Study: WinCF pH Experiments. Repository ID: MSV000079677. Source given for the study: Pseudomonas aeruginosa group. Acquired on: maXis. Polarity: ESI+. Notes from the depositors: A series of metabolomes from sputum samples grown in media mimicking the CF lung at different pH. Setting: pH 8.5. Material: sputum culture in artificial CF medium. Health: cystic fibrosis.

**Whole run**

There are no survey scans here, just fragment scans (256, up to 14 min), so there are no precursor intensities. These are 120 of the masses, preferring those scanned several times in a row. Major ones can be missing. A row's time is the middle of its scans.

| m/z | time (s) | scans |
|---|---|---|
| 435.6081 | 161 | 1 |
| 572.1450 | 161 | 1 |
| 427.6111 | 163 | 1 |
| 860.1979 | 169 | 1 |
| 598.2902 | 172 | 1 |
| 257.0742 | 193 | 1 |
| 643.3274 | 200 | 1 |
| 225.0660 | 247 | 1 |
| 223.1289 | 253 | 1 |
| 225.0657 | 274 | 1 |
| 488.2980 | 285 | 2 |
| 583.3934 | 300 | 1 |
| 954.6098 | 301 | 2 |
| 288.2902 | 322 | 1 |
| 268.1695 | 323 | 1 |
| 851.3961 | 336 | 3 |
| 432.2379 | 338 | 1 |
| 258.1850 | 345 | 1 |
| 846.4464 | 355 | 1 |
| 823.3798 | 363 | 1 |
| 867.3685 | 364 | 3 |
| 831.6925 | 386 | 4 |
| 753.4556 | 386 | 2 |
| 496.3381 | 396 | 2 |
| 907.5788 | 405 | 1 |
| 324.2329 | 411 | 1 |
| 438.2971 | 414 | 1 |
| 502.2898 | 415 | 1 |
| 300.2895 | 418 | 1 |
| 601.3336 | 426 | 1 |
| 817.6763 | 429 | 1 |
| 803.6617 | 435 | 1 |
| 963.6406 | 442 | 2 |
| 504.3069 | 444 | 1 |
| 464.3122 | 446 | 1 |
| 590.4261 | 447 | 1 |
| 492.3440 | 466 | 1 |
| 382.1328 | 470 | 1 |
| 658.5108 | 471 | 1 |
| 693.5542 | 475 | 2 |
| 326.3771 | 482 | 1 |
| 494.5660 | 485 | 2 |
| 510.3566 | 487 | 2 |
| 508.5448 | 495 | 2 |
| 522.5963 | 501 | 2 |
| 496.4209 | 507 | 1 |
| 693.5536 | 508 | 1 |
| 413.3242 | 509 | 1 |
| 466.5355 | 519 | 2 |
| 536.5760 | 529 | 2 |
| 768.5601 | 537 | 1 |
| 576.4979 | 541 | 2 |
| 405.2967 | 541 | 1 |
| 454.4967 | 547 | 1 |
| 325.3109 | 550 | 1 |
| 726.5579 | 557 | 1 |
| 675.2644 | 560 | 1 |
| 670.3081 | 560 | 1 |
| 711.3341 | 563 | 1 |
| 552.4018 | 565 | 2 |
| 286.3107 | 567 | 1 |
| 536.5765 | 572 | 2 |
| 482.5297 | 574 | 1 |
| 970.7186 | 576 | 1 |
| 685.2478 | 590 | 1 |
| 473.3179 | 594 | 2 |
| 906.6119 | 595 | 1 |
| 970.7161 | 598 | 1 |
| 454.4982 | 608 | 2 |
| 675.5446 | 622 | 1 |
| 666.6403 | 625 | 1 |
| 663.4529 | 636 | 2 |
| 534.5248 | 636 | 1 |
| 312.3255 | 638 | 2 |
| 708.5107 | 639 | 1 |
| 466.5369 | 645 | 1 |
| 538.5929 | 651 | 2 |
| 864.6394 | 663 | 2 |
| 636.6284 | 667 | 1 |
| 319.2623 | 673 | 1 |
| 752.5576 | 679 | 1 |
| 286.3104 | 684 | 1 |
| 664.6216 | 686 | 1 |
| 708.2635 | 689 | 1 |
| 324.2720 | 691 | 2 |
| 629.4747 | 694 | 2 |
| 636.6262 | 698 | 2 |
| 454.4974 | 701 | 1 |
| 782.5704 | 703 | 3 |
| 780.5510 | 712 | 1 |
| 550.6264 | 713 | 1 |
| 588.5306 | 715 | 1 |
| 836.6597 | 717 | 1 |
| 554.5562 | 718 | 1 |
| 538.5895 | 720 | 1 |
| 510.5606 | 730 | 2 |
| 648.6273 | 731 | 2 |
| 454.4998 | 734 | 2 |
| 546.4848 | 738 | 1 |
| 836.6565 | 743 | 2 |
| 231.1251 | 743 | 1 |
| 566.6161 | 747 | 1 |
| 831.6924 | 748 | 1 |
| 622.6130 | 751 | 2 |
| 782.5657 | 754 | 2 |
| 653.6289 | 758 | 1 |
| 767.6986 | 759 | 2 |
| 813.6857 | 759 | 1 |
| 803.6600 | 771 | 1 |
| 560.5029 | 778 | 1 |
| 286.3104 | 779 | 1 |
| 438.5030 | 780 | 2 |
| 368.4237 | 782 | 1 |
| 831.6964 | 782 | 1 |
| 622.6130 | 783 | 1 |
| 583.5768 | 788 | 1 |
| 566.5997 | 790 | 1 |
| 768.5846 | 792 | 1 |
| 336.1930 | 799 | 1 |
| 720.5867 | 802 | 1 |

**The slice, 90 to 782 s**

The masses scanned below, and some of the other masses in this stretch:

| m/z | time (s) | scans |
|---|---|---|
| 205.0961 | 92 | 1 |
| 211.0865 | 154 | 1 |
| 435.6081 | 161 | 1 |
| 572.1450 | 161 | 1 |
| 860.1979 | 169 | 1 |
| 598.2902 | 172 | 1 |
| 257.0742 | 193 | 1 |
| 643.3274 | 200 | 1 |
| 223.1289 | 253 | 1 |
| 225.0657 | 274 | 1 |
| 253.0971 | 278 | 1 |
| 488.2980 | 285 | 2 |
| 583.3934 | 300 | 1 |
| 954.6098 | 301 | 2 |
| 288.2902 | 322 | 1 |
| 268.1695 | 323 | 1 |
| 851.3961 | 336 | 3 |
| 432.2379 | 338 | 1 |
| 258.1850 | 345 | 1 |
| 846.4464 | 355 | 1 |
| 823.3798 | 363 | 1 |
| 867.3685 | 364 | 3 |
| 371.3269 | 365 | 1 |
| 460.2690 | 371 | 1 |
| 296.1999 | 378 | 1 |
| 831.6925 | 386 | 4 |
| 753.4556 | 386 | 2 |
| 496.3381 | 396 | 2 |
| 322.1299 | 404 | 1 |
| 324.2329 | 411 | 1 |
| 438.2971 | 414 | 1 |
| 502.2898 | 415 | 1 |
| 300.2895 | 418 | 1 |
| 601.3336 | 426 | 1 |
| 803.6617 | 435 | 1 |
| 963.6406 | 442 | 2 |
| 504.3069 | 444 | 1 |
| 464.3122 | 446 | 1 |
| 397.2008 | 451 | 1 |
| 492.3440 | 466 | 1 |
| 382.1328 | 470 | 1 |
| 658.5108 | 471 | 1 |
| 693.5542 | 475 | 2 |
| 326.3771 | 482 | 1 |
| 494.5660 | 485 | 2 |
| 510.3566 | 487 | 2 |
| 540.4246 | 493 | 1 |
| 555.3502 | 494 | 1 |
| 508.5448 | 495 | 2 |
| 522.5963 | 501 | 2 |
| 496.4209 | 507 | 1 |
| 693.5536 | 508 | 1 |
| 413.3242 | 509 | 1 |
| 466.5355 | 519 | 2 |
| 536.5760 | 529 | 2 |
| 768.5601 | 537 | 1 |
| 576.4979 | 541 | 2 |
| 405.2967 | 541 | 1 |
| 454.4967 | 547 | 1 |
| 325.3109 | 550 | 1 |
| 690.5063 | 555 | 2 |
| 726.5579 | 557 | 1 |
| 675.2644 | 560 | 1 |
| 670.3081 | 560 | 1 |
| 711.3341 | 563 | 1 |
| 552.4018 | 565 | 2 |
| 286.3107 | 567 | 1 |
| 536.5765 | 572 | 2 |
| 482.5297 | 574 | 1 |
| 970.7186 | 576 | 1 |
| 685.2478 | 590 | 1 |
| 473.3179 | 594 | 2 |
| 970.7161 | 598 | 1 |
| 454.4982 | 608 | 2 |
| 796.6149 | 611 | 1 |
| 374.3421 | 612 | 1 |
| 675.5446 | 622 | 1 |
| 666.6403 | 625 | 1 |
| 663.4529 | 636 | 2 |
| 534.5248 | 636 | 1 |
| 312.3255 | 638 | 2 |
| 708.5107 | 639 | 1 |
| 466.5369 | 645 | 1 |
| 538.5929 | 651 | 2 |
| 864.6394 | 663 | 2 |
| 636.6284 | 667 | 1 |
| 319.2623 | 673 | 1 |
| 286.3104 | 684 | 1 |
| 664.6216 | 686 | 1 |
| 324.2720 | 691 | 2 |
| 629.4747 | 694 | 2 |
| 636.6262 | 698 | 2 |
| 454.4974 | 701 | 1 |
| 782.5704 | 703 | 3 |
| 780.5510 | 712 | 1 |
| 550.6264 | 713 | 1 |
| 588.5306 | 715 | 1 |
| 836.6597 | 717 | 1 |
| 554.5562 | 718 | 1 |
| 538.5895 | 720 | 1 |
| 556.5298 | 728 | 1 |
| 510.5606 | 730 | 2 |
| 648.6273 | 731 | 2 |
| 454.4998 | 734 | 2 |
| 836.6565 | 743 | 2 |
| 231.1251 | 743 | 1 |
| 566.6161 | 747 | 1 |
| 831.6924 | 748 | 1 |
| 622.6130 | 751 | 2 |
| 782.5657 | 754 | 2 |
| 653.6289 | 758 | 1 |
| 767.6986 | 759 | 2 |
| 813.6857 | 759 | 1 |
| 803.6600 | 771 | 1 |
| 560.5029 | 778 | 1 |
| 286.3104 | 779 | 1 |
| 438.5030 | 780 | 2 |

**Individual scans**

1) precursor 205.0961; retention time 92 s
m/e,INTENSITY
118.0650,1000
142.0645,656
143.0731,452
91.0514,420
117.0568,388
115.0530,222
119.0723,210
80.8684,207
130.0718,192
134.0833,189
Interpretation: [M+H]+ of C11H12N2O2; best candidate, uncertain: Tryptophan, NC(Cc1c[nH]c2ccccc12)C(=O)O.
Assigned peaks:
  m/z 115.0530 C9H7+
  m/z 117.0568 C8H7N+•
  m/z 118.0650 C8H8N+
  m/z 119.0723 C8H9N+•
  m/z 134.0833 C8H10N2+•
  m/z 142.0645 C10H8N+
  m/z 143.0731 C10H9N+•
Ranked candidates for C11H12N2O2 [M+H]+:
  56% Tryptophan, NC(Cc1c[nH]c2ccccc12)C(=O)O
  44% other

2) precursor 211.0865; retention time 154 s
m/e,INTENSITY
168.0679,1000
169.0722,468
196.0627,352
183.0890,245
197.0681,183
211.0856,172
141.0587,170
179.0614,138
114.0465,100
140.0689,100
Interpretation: Ion C13H11N2O+, likely [M+H]+ of C13H10N2O; structure open.
Assigned peaks:
  m/z 168.0679 C11H8N2+•
  m/z 196.0627 C12H8N2O+•
  m/z 211.0856 precursor
Ranked candidates:
  9% 1-Methoxyphenazine, COc1cccc2nc3ccccc3nc12 as [M+H]+
  9% Pyocyanin, C[n+]1c2ccccc2nc2c([O-])cccc21 as [M+H]+
  7% C[n+]1c2ccccc2nc2cc(O)ccc21 as [M]+
  75% other

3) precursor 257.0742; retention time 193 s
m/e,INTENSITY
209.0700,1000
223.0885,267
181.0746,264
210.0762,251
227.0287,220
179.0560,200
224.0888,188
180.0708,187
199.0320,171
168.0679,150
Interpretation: Tentative composition C14H13N2OS+. A better scan would help confirm this.

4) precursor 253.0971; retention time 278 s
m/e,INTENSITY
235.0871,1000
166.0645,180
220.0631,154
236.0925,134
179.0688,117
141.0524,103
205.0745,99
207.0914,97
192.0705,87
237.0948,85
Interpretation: Losses from the precursor: H2O to 235.0871. Tentative formulas, best first: C15H13N2O2+ 0.91. The first would be C15H12N2O2 as [M+H]+. Assuming C15H13N2O2+: assigned ions: 235.0871 C15H11N2O+, 207.0914 C14H11N2+, 205.0745 C14H9N2+, 166.0645 C12H8N+. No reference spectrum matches.

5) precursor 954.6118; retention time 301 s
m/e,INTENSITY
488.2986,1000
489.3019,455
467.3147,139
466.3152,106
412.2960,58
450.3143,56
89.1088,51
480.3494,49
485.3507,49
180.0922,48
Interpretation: The ion is C52H86N2NaO12+. The selected precursor is its M+1 isotope peak.

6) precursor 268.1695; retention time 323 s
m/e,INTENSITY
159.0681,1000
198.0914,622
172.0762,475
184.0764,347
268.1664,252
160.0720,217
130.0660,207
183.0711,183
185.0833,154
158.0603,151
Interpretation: Ion C18H22NO+; neutral C18H21NO, RDBE 9; structure open.
Assigned peaks:
  m/z 130.0660 C9H8N+
  m/z 158.0603 C10H8NO+
  m/z 159.0681 C10H9NO+•
  m/z 172.0762 C11H10NO+
  m/z 184.0764 C12H10NO+
  m/z 185.0833 C12H11NO+•
  m/z 198.0914 C13H12NO+
  m/z 268.1664 precursor

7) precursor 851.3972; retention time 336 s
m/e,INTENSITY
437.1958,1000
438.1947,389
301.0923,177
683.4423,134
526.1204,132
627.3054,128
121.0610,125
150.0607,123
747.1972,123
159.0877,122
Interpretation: Tentative composition C48H60NaO12+. A better scan would help confirm this.
Assigned peaks:
  m/z 301.0923 C13H17O8+
  m/z 526.1204 C28H23NaO9+•
  m/z 627.3054 C40H44NaO5+

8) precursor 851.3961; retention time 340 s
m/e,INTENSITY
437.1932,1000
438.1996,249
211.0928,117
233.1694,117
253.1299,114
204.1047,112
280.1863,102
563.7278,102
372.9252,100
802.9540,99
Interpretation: Tentative composition C48H60NaO12+. A better scan would help confirm this.
Assigned peaks:
  m/z 211.0928 C9H16NaO4+

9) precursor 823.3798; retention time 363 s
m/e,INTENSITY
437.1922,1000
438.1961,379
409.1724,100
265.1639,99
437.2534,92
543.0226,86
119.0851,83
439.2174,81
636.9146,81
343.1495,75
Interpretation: By mass alone: 119.0851 C9H11+. No formula scored well. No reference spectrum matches.

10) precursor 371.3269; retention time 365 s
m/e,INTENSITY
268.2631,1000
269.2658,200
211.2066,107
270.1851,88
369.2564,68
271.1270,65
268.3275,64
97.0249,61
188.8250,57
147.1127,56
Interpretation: The ion is C21H43N2O3+.
Assigned peaks:
  m/z 147.1127 C6H15N2O2+
  m/z 211.2066 C14H27O+
  m/z 268.2631 C17H34NO+

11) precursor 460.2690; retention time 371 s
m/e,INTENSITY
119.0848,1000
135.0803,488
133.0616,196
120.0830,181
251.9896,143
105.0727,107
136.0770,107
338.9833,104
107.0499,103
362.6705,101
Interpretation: The ion is C26H38NO6+.
Assigned peaks:
  m/z 107.0499 C7H7O+
  m/z 119.0848 C9H11+
  m/z 135.0803 C9H11O+

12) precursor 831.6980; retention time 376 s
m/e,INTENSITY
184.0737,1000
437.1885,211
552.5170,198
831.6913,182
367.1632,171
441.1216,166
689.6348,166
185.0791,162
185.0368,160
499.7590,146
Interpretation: Tentative composition C47H96N2O7P+. A better scan would help confirm this.

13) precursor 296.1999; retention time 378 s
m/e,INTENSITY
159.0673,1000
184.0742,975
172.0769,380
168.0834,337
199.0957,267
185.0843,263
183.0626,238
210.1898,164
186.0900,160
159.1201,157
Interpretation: No formula scored well. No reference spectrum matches.

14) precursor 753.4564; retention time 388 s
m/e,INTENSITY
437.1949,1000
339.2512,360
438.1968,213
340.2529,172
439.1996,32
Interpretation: Tentative composition C42H66NaO10+.
Assigned peaks:
  m/z 437.1949 C24H30NaO6+

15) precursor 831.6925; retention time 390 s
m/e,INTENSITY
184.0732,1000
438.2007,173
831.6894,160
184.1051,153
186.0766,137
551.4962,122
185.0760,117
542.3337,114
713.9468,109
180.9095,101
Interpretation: Tentative composition C47H96N2O7P+.
Assigned peaks:
  m/z 184.0732 C5H15NO4P+
  m/z 831.6894 precursor

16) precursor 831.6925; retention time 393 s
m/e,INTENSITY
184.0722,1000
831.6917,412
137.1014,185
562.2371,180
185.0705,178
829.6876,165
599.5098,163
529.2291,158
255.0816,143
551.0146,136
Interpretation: Tentative composition C47H96N2O7P+. A better scan would help confirm this.

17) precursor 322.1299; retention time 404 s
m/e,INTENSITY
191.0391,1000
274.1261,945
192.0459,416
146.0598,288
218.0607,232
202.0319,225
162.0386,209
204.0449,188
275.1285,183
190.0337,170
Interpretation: Losses from the precursor: CH4S to 274.1261. No formula scored well. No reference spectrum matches.

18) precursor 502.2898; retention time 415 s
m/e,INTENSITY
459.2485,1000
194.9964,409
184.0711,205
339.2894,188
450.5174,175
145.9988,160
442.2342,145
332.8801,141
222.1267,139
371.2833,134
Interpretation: Probably LPE 18:1, C23H46NO7P, as [M+Na]+.
Assigned peaks:
  m/z 222.1267 C16H16N+
  m/z 339.2894 C21H39O3+
  m/z 442.2342 C20H38NNaO6P+
  m/z 459.2485 C21H41NaO7P+

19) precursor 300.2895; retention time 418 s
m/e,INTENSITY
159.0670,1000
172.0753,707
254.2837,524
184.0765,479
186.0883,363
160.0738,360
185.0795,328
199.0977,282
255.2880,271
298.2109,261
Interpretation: Losses from the precursor: CH2O2 to 254.2837. No formula scored well. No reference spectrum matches.

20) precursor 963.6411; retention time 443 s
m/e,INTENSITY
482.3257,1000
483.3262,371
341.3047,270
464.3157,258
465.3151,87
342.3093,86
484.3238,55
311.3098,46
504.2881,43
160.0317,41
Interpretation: Tentative composition C46H97N2O14P2+. A better scan would help confirm this.
Assigned peaks:
  m/z 341.3047 C21H41O3+

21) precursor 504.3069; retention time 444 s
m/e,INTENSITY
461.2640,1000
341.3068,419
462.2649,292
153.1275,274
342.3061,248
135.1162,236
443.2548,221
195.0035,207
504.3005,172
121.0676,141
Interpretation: Probably LPE 18:0, C23H48NO7P, as [M+Na]+.
Assigned peaks:
  m/z 135.1162 C10H15+
  m/z 153.1275 C10H17O+
  m/z 195.0035 C3H9NaO6P+
  m/z 341.3068 C21H41O3+
  m/z 443.2548 C21H41NaO6P+
  m/z 461.2640 C21H43NaO7P+
  m/z 504.3005 precursor

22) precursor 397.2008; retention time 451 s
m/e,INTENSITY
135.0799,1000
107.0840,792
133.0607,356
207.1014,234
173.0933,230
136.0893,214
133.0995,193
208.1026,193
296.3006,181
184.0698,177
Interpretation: Tentative composition C24H29O5+. Some main peaks are unassigned, so the spectrum may be mixed.

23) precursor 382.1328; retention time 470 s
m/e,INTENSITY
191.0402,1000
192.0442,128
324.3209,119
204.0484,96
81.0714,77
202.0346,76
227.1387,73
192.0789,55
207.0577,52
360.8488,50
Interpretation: No formula scored well. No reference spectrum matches.

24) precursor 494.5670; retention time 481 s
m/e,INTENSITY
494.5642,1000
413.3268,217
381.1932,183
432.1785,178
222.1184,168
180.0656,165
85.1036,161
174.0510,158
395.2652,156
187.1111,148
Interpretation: Tentative composition C34H72N+. A better scan would help confirm this. Some main peaks are unassigned, so the spectrum may be mixed.

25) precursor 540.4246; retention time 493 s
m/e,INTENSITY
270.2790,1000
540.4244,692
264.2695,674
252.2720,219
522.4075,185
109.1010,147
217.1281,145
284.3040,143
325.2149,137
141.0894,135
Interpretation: Tentative composition C31H58NO6+.

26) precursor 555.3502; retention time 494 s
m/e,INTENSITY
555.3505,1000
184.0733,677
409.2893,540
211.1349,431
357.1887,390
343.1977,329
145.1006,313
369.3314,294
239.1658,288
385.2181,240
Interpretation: Losses from the precursor: C6H10O4 to 409.2893. By mass alone: 145.1006 C11H13+. No formula scored well. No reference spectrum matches.

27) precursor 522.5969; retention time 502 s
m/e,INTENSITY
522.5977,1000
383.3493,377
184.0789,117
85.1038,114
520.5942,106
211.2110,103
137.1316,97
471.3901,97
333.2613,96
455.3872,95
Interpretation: Tentative composition C36H76N+.

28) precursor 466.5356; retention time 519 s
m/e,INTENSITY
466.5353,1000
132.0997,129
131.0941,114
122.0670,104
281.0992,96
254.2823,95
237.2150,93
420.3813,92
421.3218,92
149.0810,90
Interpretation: Tentative composition C32H68N+. A better scan would help confirm this.

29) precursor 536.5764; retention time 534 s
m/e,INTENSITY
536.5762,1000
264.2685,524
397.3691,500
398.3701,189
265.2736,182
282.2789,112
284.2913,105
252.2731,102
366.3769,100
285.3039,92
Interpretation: Tentative composition C36H74NO+.

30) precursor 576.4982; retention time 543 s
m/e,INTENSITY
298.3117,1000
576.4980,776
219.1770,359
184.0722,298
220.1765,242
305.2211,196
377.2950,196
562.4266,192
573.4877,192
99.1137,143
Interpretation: Tentative composition C36H66NO4+. Some main peaks are unassigned, so the spectrum may be mixed.

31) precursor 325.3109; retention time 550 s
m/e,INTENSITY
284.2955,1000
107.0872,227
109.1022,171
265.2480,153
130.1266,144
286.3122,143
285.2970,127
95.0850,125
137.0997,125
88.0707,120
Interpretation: By mass alone: 95.0850 C7H11+. No formula scored well. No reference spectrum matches.

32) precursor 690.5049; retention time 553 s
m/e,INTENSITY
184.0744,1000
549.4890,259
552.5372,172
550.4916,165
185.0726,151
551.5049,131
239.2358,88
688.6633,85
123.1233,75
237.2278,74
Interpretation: The ion is C37H73NO8P+.
Assigned peaks:
  m/z 239.2358 C16H31O+
  m/z 549.4890 C35H65O4+
  m/z 550.4916 C31H69NO4P+
  m/z 551.5049 C35H67O4+
  m/z 552.5372 C35H70NO3+

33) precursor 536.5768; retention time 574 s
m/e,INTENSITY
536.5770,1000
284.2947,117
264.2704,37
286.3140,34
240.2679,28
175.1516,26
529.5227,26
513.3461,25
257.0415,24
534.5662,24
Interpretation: Tentative composition C36H74NO+.

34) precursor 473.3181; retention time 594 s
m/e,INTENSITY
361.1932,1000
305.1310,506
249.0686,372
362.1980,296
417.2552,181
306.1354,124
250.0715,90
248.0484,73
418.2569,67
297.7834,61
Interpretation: Ion C29H46O3P+, likely [M+H]+ of C29H45O3P; structure open. Class: Benzene and substituted derivatives.
Assigned peaks:
  m/z 305.1310 C17H22O3P+
  m/z 361.1932 C21H30O3P+
  m/z 417.2552 C25H38O3P+
Ranked candidates for C29H45O3P [M+H]+:
  25% CC(C)(C)c1ccc(OP(C)(=O)Oc2ccc(C(C)(C)C)cc2C(C)(C)C)c(C(C)(C)C)c1
  14% bis(2,4-ditert-butylphenyl) methyl phosphite, COP(Oc1ccc(C(C)(C)C)cc1C(C)(C)C)Oc1ccc(C(C)(C)C)cc1C(C)(C)C
  11% Cc1cc(C(C)(C)C)c(OP(O)Oc2ccc(C(C)(C)C)cc2C(C)(C)C)c(C(C)(C)C)c1
  50% other

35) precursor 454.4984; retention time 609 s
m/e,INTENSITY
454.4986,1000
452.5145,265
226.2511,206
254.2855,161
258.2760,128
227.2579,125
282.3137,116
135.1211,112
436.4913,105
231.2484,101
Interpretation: Tentative composition C30H64NO+.

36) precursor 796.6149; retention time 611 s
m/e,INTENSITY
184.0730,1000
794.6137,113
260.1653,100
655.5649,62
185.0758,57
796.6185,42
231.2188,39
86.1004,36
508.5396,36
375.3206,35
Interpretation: Tentative composition C44H88NNaO7P+. Another ion of the same compound would help confirm this.
Assigned peaks:
  m/z 260.1653 C16H22NO2+

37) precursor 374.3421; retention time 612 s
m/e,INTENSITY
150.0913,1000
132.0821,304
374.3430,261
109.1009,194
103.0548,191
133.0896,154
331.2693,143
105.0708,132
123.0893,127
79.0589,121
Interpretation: Tentative composition C25H44NO+.

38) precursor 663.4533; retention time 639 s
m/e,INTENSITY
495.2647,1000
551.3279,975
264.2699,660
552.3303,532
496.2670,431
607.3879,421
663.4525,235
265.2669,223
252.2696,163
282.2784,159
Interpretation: [M+H]+ of C42H63O4P; best candidate, uncertain: Tris(2,4-di-tert-butylphenyl)phosphate, CC(C)(C)c1ccc(OP(=O)(Oc2ccc(C(C)(C)C)cc2C(C)(C)C)Oc2ccc(C(C)(C)C)cc2C(C)(C)C)c(C(C)(C)C)c1. Class: Organic phosphoric acids and derivatives.
Assigned peaks:
  m/z 495.2647 C30H40O4P+
  m/z 551.3279 C34H48O4P+
  m/z 607.3879 C38H56O4P+
  m/z 663.4525 precursor
Ranked candidates for C42H63O4P [M+H]+:
  54% Tris(2,4-di-tert-butylphenyl)phosphate, CC(C)(C)c1ccc(OP(=O)(Oc2ccc(C(C)(C)C)cc2C(C)(C)C)Oc2ccc(C(C)(C)C)cc2C(C)(C)C)c(C(C)(C)C)c1
  6% tris(2,6-ditert-butylphenyl) phosphate, CC(C)(C)c1cccc(C(C)(C)C)c1OP(=O)(Oc1c(C(C)(C)C)cccc1C(C)(C)C)Oc1c(C(C)(C)C)cccc1C(C)(C)C
  4% tris(2,5-ditert-butylphenyl) phosphate, CC(C)(C)c1ccc(C(C)(C)C)c(OP(=O)(Oc2cc(C(C)(C)C)ccc2C(C)(C)C)Oc2cc(C(C)(C)C)ccc2C(C)(C)C)c1
  36% other

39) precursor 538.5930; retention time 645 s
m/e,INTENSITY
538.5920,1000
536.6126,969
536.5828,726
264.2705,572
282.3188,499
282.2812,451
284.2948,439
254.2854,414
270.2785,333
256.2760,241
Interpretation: Tentative composition C36H76NO+. A better scan would help confirm this. Some main peaks are unassigned, so the spectrum may be mixed.

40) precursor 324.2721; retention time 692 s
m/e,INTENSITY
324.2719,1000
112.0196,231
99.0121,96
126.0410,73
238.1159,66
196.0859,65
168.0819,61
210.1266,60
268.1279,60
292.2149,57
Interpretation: No formula scored well. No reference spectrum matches.

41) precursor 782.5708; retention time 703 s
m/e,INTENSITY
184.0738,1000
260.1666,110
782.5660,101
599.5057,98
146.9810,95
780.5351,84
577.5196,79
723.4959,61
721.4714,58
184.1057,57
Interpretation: Ion C44H81NO8P+, likely [M+H]+ of C44H80NO8P; structure open. Class: Glycerophospholipids.
Assigned peaks:
  m/z 184.0738 C5H15NO4P+
  m/z 577.5196 C37H69O4+
  m/z 723.4959 C41H72O8P+
  m/z 782.5660 precursor

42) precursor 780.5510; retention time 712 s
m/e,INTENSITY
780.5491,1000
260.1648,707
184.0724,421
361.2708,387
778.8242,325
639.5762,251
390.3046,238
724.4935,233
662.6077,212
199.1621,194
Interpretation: phosphatidylcholine; PC 36:5; C44H78NO8P; [M+H]+. Only the total of carbons and double bonds is known.
Assigned peaks:
  m/z 184.0724 C5H15NO4P+
  m/z 260.1648 C16H22NO2+
  m/z 724.4935 C40H71NO8P+
  m/z 780.5491 precursor

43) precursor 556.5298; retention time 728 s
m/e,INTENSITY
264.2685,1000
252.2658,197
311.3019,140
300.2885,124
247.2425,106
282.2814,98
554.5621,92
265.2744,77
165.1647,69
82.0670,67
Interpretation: A weak lead: Cer 34:0;O3, C34H69NO4, [M+H]+.
Assigned peaks:
  m/z 165.1647 C12H21+
  m/z 247.2425 C18H31+
  m/z 264.2685 C18H34N+
  m/z 300.2885 C18H38NO2+

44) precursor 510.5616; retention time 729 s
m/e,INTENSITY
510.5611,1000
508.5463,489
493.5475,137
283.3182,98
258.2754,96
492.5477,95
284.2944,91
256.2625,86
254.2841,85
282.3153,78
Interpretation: Tentative composition C34H72NO+.

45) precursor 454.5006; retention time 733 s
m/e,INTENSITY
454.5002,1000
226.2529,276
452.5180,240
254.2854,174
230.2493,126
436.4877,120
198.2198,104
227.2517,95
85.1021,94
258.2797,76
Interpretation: Tentative composition C30H64NO+. A better scan would help confirm this.

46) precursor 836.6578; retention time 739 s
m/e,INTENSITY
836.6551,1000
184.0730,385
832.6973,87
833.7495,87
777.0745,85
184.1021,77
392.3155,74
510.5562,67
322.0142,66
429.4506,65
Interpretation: Tentative composition C49H91NO7P+. A better scan would help confirm this.

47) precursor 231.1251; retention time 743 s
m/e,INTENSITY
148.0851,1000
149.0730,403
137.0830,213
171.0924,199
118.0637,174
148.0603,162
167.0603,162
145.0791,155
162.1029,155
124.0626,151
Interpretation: Tentative composition C12H15N4O+. The call may need more than this one scan. Some main peaks are unassigned, so the spectrum may be mixed.

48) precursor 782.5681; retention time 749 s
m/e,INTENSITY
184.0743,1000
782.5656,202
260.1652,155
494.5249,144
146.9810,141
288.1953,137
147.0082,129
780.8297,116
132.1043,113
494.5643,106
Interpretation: Probably PC 36:4, C44H80NO8P, as [M+H]+.
Assigned peaks:
  m/z 260.1652 C16H22NO2+
  m/z 288.1953 C18H26NO2+
  m/z 494.5643 C34H72N+
  m/z 782.5656 precursor

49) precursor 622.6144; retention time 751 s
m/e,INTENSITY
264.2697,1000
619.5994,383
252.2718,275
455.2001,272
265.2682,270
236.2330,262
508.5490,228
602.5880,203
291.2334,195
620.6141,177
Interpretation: Tentative composition C40H80NO3+. Some main peaks are unassigned, so the spectrum may be mixed.

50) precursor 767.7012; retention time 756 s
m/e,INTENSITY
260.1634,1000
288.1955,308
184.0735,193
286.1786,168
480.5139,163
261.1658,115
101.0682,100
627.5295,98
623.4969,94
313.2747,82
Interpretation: No formula scored well. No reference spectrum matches.

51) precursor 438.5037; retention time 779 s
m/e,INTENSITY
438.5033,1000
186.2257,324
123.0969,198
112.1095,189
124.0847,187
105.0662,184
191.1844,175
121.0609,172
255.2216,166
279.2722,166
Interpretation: Tentative composition C30H64N+. A better scan would help confirm this. Some main peaks are unassigned, so the spectrum may be mixed.

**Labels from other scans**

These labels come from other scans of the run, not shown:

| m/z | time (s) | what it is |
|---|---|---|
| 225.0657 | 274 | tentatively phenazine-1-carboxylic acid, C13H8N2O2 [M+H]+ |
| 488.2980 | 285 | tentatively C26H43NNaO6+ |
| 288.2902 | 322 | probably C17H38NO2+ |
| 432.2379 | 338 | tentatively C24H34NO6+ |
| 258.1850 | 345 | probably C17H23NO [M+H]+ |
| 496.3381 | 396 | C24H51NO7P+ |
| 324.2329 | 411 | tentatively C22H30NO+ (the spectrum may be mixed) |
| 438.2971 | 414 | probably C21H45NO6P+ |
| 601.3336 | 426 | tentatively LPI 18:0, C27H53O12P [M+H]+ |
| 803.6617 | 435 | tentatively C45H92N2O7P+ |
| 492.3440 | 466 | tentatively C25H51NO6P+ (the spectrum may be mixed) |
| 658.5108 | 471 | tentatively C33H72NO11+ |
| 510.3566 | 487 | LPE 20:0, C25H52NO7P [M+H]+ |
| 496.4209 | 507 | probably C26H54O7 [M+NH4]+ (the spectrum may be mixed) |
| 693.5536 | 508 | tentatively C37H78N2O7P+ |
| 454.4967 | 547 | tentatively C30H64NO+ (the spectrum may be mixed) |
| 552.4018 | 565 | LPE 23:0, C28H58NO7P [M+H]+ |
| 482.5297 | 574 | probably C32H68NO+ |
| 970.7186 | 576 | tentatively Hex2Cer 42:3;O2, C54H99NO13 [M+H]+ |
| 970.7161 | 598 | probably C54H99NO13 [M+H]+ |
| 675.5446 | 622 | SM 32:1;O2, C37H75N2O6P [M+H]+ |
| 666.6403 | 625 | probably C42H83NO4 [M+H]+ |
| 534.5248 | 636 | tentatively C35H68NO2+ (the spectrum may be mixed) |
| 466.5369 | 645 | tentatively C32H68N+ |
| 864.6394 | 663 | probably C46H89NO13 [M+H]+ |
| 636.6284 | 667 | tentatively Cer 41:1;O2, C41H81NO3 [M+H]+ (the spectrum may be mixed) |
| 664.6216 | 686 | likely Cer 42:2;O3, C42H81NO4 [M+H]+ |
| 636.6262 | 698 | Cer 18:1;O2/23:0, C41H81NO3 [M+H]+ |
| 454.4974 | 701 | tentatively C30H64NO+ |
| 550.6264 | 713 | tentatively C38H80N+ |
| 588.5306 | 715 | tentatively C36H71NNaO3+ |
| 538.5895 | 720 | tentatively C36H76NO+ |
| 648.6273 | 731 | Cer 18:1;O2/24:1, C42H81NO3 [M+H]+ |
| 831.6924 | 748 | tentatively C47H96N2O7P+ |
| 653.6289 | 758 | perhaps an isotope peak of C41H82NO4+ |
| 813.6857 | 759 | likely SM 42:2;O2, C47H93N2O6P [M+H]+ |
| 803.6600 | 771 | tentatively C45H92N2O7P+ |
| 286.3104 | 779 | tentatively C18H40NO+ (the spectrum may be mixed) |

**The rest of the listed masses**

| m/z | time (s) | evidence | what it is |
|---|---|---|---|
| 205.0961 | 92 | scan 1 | tentatively Tryptophan, C11H12N2O2 [M+H]+ |
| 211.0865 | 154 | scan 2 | probably C13H10N2O [M+H]+ |
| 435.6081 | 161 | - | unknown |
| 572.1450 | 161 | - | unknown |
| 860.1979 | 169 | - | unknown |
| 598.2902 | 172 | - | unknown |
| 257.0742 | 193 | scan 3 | tentatively C14H13N2OS+ |
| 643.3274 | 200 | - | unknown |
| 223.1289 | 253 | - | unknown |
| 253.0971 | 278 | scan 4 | unknown |
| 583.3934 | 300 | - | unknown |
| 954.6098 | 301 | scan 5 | perhaps an isotope peak of C52H86N2NaO12+ |
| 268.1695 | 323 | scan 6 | C18H22NO+ |
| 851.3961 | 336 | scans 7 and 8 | tentatively C48H60NaO12+ |
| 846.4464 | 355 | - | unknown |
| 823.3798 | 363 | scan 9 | unknown |
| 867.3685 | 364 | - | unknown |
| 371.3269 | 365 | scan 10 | C21H43N2O3+ |
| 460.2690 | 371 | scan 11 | C26H38NO6+ |
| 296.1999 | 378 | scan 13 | unknown |
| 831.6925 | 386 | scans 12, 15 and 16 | tentatively C47H96N2O7P+ |
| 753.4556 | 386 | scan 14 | tentatively C42H66NaO10+ |
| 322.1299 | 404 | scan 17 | unknown |
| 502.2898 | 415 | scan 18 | likely LPE 18:1, C23H46NO7P [M+Na]+ |
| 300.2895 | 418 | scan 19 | unknown |
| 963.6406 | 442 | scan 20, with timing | probably [2M+H]+ of the molecule that gives 504.3069 (likely LPE 18:0) |
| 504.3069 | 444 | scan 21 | likely LPE 18:0, C23H48NO7P [M+Na]+ |
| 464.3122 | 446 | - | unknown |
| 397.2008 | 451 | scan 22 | tentatively C24H29O5+ (the spectrum may be mixed) |
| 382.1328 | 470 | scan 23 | unknown |
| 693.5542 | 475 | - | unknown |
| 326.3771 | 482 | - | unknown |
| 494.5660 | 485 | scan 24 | tentatively C34H72N+ (the spectrum may be mixed) |
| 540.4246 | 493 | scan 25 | tentatively C31H58NO6+ |
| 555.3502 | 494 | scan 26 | unknown |
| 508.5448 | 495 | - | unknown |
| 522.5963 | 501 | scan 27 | tentatively C36H76N+ |
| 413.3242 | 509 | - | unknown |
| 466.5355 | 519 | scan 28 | tentatively C32H68N+ |
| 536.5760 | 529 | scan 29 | tentatively C36H74NO+ |
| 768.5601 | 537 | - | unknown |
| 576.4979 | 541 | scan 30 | tentatively C36H66NO4+ (the spectrum may be mixed) |
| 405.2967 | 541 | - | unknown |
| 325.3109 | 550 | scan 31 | unknown |
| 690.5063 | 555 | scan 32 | C37H73NO8P+ |
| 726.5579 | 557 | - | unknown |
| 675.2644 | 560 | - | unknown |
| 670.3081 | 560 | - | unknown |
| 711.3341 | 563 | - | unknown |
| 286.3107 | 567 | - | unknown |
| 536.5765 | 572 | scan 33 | tentatively C36H74NO+ |
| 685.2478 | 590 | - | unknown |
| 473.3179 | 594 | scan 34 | probably C29H45O3P [M+H]+ |
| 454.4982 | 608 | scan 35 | tentatively C30H64NO+ |
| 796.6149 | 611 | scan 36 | tentatively C44H88NNaO7P+ |
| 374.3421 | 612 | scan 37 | tentatively C25H44NO+ |
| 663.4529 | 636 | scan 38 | tentatively Tris(2,4-di-tert-butylphenyl)phosphate, C42H63O4P [M+H]+, usually a lab contaminant |
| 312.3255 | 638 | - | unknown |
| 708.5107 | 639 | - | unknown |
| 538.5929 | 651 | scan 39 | tentatively C36H76NO+ (the spectrum may be mixed) |
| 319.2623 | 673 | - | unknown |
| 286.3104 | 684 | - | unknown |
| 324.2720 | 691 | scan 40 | unknown |
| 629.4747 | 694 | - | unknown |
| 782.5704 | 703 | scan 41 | probably C44H80NO8P [M+H]+ |
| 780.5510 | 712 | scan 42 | PC 36:5, C44H78NO8P [M+H]+ |
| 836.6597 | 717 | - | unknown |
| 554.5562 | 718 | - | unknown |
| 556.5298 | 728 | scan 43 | tentatively Cer 34:0;O3, C34H69NO4 [M+H]+ |
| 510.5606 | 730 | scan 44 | tentatively C34H72NO+ |
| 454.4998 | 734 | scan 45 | tentatively C30H64NO+ |
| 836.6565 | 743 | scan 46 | tentatively C49H91NO7P+ |
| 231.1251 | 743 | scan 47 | tentatively C12H15N4O+ (the spectrum may be mixed) |
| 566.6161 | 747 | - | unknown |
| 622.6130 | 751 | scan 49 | tentatively C40H80NO3+ (the spectrum may be mixed) |
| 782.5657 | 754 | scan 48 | likely PC 36:4, C44H80NO8P [M+H]+ |
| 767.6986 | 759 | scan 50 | unknown |
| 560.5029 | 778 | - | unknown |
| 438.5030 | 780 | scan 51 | tentatively C30H64N+ (the spectrum may be mixed) |

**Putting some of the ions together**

- At 444 s, 2 masses probably come from one molecule, likely LPE 18:0 (C23H48NO7P): 504.3069 [M+Na]+ and 963.6406 [2M+H]+.